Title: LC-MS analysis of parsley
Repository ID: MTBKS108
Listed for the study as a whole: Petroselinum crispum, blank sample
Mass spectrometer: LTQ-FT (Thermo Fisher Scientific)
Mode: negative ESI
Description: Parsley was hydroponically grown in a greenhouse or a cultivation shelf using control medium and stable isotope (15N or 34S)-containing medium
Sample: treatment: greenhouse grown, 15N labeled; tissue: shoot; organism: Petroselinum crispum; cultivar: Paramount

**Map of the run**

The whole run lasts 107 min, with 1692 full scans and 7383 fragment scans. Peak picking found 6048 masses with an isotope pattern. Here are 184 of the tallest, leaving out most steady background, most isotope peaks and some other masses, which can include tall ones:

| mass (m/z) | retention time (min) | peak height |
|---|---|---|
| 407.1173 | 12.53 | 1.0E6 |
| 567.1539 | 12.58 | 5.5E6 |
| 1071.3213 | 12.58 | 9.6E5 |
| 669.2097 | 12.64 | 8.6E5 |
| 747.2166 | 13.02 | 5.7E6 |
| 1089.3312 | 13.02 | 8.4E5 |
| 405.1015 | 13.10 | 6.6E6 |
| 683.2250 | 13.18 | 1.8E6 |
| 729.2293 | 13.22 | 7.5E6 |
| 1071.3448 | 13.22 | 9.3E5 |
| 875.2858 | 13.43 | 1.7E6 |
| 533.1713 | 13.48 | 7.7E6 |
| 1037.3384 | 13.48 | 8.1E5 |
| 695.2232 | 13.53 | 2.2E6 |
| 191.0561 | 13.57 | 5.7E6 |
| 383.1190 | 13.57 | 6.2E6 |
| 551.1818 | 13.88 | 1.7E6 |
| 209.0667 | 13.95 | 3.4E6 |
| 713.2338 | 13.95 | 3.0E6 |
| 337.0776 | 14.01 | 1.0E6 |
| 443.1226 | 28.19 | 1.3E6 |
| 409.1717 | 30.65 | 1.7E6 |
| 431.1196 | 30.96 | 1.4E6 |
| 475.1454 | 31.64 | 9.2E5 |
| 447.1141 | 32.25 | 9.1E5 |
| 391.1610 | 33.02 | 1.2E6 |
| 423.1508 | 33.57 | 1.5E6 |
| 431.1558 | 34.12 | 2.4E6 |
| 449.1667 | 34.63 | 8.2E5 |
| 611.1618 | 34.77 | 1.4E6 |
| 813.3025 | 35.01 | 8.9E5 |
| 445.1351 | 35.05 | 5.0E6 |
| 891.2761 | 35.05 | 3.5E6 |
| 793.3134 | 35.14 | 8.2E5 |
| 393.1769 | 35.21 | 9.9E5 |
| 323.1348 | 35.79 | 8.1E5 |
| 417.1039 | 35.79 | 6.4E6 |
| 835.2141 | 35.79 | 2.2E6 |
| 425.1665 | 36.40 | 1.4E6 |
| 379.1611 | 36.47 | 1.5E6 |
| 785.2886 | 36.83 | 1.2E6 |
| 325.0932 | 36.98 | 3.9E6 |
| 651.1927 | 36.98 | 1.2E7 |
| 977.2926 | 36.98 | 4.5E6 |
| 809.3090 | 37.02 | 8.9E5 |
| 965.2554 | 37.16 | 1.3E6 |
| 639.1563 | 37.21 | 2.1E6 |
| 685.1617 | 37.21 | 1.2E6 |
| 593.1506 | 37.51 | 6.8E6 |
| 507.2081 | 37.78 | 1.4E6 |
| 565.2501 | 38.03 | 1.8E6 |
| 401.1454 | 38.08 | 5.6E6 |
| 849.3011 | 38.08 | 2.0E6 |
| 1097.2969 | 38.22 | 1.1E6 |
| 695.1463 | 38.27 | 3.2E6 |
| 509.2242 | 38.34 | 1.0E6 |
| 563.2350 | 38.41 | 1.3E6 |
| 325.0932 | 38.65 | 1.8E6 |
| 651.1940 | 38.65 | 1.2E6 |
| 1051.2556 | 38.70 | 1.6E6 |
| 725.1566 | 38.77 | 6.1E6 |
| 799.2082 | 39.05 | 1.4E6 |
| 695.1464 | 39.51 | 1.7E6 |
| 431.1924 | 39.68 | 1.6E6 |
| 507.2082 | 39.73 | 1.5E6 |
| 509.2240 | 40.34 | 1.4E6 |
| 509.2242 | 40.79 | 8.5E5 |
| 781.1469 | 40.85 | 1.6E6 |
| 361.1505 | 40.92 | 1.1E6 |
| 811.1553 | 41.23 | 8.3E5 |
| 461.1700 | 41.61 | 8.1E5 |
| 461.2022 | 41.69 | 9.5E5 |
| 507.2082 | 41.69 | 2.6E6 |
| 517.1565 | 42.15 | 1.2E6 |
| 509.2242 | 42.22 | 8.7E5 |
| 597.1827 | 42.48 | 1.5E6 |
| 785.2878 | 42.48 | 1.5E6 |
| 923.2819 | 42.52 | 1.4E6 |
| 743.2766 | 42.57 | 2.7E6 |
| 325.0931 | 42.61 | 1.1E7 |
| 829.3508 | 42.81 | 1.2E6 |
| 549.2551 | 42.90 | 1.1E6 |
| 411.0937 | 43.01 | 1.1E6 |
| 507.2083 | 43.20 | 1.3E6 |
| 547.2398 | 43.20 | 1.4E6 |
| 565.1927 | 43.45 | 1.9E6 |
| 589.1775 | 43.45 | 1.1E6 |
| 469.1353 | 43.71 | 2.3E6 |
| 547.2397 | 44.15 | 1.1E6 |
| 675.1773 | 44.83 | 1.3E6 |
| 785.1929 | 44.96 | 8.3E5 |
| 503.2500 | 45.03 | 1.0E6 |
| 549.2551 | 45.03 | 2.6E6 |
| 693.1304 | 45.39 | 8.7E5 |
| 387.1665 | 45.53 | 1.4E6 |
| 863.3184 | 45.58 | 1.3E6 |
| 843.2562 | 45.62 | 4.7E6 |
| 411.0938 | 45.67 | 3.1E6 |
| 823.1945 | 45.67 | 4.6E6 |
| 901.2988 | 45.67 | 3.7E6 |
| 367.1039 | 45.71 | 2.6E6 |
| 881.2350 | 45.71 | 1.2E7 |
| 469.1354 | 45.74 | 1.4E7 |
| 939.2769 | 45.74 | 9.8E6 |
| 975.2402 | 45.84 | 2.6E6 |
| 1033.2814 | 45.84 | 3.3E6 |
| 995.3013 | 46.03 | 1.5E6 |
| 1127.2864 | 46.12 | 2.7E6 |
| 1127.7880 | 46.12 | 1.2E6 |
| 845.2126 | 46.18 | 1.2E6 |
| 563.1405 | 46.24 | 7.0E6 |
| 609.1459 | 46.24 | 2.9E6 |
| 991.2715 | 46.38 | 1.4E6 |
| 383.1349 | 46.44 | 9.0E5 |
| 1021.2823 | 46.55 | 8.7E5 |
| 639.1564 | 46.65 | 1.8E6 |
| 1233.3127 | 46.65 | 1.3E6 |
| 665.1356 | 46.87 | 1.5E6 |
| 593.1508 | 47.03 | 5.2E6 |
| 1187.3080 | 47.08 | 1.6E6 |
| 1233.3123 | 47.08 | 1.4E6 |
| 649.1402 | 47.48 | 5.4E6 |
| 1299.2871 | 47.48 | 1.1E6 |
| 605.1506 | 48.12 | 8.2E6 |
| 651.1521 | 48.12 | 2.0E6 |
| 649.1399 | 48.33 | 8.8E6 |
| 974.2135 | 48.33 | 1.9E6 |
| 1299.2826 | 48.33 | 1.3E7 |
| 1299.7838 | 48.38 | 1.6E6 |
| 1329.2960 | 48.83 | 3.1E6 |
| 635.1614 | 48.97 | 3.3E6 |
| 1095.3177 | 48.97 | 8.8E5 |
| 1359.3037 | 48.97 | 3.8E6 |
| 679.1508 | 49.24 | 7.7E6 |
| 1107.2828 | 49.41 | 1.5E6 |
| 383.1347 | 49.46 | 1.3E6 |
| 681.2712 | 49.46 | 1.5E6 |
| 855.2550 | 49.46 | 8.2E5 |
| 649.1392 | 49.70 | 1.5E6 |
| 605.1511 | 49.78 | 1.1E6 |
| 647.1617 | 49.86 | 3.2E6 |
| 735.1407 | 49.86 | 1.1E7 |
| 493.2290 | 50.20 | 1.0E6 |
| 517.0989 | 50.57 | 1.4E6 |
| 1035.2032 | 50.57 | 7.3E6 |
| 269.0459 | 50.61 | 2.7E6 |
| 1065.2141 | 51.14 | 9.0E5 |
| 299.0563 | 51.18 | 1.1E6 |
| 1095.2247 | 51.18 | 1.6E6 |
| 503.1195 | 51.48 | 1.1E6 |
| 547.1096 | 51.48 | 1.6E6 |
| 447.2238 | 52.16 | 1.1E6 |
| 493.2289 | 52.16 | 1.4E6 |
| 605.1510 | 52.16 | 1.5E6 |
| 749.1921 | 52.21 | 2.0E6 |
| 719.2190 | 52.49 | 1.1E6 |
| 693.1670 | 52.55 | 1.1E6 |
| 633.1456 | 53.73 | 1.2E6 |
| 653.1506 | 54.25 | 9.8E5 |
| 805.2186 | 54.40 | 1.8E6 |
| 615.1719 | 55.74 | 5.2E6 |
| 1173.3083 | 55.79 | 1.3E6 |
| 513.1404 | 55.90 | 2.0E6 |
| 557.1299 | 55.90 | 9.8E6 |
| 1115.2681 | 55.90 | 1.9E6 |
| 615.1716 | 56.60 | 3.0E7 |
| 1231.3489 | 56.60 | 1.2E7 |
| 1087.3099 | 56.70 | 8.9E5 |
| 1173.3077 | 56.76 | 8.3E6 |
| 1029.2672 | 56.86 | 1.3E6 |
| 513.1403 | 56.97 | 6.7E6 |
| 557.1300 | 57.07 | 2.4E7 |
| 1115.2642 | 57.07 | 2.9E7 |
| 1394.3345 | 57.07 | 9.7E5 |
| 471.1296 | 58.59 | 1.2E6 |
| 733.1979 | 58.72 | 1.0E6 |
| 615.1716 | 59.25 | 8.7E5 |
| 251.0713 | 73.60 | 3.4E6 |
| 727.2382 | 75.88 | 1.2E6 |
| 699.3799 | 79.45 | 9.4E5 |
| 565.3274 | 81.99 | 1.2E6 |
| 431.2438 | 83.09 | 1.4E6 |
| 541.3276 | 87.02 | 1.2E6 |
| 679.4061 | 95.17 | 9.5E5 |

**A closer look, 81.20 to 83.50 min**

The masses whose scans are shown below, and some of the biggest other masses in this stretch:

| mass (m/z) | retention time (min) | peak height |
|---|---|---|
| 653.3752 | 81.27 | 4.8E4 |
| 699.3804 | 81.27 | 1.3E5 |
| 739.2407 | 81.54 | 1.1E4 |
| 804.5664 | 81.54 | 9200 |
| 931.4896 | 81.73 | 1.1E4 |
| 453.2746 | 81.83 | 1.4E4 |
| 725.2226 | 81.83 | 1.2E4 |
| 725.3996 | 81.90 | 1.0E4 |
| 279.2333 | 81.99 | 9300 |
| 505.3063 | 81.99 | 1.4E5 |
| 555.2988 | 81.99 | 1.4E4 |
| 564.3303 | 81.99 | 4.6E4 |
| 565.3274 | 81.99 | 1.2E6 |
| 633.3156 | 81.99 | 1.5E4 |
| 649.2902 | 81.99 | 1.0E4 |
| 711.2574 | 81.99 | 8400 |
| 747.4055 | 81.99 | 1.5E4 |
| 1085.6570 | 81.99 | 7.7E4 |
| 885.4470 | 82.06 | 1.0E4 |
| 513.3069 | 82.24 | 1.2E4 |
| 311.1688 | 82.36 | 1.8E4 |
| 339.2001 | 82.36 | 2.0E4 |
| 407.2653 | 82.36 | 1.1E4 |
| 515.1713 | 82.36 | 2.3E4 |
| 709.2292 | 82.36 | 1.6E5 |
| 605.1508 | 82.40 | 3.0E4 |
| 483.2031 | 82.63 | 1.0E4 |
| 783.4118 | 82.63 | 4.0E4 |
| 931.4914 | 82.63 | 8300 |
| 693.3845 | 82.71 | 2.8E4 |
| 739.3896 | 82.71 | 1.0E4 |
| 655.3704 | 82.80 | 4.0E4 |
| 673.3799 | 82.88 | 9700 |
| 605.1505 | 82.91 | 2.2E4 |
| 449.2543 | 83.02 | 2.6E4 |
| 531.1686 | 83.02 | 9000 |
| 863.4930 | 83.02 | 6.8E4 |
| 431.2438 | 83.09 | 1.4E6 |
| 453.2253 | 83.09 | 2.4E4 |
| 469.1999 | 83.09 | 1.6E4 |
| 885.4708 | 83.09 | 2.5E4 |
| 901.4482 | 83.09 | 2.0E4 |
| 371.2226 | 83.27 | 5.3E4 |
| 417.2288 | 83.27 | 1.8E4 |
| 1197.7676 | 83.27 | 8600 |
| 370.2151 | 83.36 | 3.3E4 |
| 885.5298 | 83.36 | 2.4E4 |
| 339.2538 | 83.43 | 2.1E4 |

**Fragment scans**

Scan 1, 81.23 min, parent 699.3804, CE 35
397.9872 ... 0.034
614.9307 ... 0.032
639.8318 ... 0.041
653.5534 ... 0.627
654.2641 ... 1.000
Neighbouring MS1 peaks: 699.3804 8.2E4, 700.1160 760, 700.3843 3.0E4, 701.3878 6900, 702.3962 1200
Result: Ion formula probably C32H59O16-. This ion alone may not settle the call. Some main peaks are unassigned, so the spectrum may be mixed.

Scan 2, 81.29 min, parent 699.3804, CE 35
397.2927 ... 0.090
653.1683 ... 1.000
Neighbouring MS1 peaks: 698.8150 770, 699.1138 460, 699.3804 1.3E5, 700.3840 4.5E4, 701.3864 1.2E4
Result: Ion formula probably C32H59O16-. This ion alone may not settle the call. Some main peaks are unassigned, so the spectrum may be mixed.

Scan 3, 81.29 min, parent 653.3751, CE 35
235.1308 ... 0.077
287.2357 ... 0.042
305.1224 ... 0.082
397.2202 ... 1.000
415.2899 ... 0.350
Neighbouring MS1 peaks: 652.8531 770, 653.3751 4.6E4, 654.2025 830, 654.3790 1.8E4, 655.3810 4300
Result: Ion formula probably C31H57O14-. This scan alone may not settle the call. Some main peaks are unassigned, so the spectrum may be mixed.

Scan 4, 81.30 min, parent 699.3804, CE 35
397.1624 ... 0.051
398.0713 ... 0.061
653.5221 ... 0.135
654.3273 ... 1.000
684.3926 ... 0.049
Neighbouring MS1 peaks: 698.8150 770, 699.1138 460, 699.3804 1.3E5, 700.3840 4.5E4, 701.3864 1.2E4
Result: Ion formula probably C32H59O16-. This ion alone may not settle the call. Some main peaks are unassigned, so the spectrum may be mixed.

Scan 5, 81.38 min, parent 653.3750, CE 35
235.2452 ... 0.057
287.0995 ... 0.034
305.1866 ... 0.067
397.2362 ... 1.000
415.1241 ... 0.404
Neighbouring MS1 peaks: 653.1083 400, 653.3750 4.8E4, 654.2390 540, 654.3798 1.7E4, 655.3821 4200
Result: Ion formula probably C31H57O14-. This scan alone may not settle the call. Some main peaks are unassigned, so the spectrum may be mixed.

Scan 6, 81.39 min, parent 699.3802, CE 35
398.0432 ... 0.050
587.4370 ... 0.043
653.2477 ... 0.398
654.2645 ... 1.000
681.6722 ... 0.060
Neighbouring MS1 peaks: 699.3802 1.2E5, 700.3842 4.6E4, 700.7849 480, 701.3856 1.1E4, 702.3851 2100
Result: Ion formula probably C32H59O16-. Some main peaks are unassigned, so the spectrum may be mixed.

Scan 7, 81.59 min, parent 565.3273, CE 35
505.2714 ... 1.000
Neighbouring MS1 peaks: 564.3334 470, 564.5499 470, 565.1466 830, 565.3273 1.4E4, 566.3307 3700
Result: Formula candidates: C25H49N4O8S-, score 0.65; C33H45N2O6-, score 0.34. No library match.

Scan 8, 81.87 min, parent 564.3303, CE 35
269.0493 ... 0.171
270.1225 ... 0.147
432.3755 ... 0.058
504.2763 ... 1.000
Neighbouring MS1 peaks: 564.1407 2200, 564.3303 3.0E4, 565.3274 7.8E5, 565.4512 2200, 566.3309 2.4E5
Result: Ion formula probably C27H51NO9P-. This scan alone may not settle the call.

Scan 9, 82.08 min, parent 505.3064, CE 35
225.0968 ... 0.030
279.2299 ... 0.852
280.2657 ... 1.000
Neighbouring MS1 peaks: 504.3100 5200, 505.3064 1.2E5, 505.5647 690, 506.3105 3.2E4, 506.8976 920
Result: Formula candidates: C23H45N4O6S-, score 0.35. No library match.

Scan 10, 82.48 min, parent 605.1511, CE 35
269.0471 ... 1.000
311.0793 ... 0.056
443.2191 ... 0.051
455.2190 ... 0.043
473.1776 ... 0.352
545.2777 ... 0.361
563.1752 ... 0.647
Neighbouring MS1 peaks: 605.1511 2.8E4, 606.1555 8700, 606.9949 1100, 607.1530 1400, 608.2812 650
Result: Ion formula probably C28H29O15-.

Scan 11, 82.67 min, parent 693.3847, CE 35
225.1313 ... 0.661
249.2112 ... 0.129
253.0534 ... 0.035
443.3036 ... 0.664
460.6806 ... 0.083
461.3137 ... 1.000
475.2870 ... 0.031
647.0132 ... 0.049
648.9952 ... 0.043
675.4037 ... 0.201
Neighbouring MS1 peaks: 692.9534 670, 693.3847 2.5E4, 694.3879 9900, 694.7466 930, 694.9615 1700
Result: Ion formula probably C37H57O12-. This scan alone may not settle the call.

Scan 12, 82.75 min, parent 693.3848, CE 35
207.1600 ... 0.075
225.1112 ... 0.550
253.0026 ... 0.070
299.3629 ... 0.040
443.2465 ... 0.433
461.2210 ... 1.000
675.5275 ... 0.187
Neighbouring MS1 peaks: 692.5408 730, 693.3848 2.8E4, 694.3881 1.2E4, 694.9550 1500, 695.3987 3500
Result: Ion formula probably C37H57O12-. This scan alone may not settle the call.

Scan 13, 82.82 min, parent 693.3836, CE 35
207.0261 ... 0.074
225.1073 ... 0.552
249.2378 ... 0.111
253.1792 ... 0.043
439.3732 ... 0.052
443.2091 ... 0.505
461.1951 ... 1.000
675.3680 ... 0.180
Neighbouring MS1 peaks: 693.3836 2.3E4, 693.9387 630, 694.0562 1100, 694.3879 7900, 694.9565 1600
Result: Ion formula probably C37H57O12-. This scan alone may not settle the call. Some main peaks are unassigned, so the spectrum may be mixed.

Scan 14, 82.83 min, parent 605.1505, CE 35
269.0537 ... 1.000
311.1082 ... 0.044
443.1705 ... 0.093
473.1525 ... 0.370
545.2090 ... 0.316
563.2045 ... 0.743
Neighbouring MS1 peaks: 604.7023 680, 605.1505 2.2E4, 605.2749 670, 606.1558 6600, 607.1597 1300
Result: The ion is C28H29O15-. This scan alone may not settle the call. Some main peaks are unassigned, so the spectrum may be mixed.

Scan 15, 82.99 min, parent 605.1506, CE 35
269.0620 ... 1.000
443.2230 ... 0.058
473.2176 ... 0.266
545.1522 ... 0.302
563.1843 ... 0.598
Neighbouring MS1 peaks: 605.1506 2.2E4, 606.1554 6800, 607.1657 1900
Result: The ion is C28H29O15-.

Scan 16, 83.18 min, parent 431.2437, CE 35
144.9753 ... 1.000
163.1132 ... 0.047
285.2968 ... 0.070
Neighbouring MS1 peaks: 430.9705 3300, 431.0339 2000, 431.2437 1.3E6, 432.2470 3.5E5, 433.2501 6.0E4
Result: Ion formula probably C25H35O6-. This scan alone may not settle the call. Some main peaks are unassigned, so the spectrum may be mixed.

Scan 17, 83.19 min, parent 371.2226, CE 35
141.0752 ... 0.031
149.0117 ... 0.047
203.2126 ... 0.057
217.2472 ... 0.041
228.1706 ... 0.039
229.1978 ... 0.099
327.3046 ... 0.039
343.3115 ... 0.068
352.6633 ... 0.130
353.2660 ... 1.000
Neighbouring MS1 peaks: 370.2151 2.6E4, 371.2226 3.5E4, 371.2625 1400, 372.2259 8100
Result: Ion formula probably C23H31O4-. This scan alone may not settle the call. Some main peaks are unassigned, so the spectrum may be mixed.

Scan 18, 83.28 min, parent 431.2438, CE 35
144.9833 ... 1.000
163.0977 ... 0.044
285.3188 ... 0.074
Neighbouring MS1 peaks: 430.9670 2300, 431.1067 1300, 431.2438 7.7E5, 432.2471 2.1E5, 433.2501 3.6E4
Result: Ion formula probably C25H35O6-. This scan alone may not settle the call. Some main peaks are unassigned, so the spectrum may be mixed.

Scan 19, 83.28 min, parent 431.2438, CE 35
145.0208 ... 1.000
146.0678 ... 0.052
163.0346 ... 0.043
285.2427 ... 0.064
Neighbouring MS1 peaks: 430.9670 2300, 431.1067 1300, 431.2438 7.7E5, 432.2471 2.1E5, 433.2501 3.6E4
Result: Ion formula probably C25H35O6-. This scan alone may not settle the call. Some main peaks are unassigned, so the spectrum may be mixed.

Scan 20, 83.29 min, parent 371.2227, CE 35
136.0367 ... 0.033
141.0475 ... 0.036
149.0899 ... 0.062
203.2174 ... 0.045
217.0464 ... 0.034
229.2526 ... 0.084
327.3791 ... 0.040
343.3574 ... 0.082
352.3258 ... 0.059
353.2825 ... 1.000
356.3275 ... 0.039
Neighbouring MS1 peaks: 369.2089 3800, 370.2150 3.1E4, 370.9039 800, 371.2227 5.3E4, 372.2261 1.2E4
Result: Ion formula probably C23H31O4-. This scan alone may not settle the call. Some main peaks are unassigned, so the spectrum may be mixed.

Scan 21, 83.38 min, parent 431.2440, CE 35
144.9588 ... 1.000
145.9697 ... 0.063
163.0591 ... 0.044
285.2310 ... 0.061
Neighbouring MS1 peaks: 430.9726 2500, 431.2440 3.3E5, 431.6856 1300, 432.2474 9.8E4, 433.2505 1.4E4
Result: Ion formula probably C25H35O6-. This scan alone may not settle the call. Some main peaks are unassigned, so the spectrum may be mixed.

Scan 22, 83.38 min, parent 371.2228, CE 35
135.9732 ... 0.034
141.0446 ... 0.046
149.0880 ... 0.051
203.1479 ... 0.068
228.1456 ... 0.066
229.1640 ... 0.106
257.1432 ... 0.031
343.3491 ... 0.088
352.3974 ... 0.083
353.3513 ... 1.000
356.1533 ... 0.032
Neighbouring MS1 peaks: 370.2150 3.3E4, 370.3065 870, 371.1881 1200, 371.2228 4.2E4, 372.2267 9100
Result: Ion formula probably C23H31O4-. This scan alone may not settle the call. Some main peaks are unassigned, so the spectrum may be mixed.

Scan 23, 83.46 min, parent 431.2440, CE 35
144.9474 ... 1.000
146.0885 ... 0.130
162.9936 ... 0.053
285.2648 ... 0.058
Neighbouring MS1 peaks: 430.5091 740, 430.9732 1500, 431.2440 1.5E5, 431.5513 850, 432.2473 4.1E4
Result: Ion formula probably C25H35O6-. This scan alone may not settle the call. Some main peaks are unassigned, so the spectrum may be mixed.

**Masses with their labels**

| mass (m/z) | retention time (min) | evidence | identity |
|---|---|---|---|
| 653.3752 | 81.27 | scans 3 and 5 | tentatively C31H57O14- (the spectrum may be mixed) |
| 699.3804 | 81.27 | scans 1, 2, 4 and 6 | tentatively C32H59O16- (the spectrum may be mixed) |
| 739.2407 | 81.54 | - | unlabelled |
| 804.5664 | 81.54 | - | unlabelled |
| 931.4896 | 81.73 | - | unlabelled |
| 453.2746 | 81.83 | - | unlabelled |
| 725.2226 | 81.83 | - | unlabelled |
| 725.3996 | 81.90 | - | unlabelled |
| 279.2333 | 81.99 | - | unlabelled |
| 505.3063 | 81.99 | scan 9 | unlabelled |
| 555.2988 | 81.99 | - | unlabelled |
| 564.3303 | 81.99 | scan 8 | tentatively C27H51NO9P- |
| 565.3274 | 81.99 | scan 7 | unlabelled |
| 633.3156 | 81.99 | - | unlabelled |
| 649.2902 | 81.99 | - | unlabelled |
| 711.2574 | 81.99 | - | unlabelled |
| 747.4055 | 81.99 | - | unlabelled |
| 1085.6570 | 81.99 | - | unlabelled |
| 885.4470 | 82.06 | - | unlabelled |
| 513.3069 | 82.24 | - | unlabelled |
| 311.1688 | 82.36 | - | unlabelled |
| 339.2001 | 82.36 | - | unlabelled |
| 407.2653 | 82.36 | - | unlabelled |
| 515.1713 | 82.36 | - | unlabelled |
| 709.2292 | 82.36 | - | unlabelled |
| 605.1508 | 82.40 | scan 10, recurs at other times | tentatively C28H29O15- (perhaps background, or a peak's tail) |
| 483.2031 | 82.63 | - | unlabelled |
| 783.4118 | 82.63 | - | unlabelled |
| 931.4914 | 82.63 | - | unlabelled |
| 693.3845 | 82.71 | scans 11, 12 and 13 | tentatively C37H57O12- |
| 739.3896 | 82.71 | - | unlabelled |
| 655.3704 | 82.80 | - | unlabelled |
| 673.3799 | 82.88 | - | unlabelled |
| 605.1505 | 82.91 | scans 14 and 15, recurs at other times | probably C28H29O15- (the spectrum may be mixed) (perhaps background, or a peak's tail) |
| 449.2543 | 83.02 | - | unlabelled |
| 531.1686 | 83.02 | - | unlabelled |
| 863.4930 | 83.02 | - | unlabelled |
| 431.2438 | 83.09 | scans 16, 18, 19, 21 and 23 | tentatively C25H35O6- (the spectrum may be mixed) |
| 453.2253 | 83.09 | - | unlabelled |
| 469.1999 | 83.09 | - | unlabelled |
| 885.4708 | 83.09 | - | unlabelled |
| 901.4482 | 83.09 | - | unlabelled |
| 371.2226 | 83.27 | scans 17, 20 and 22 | tentatively C23H31O4- (the spectrum may be mixed) |
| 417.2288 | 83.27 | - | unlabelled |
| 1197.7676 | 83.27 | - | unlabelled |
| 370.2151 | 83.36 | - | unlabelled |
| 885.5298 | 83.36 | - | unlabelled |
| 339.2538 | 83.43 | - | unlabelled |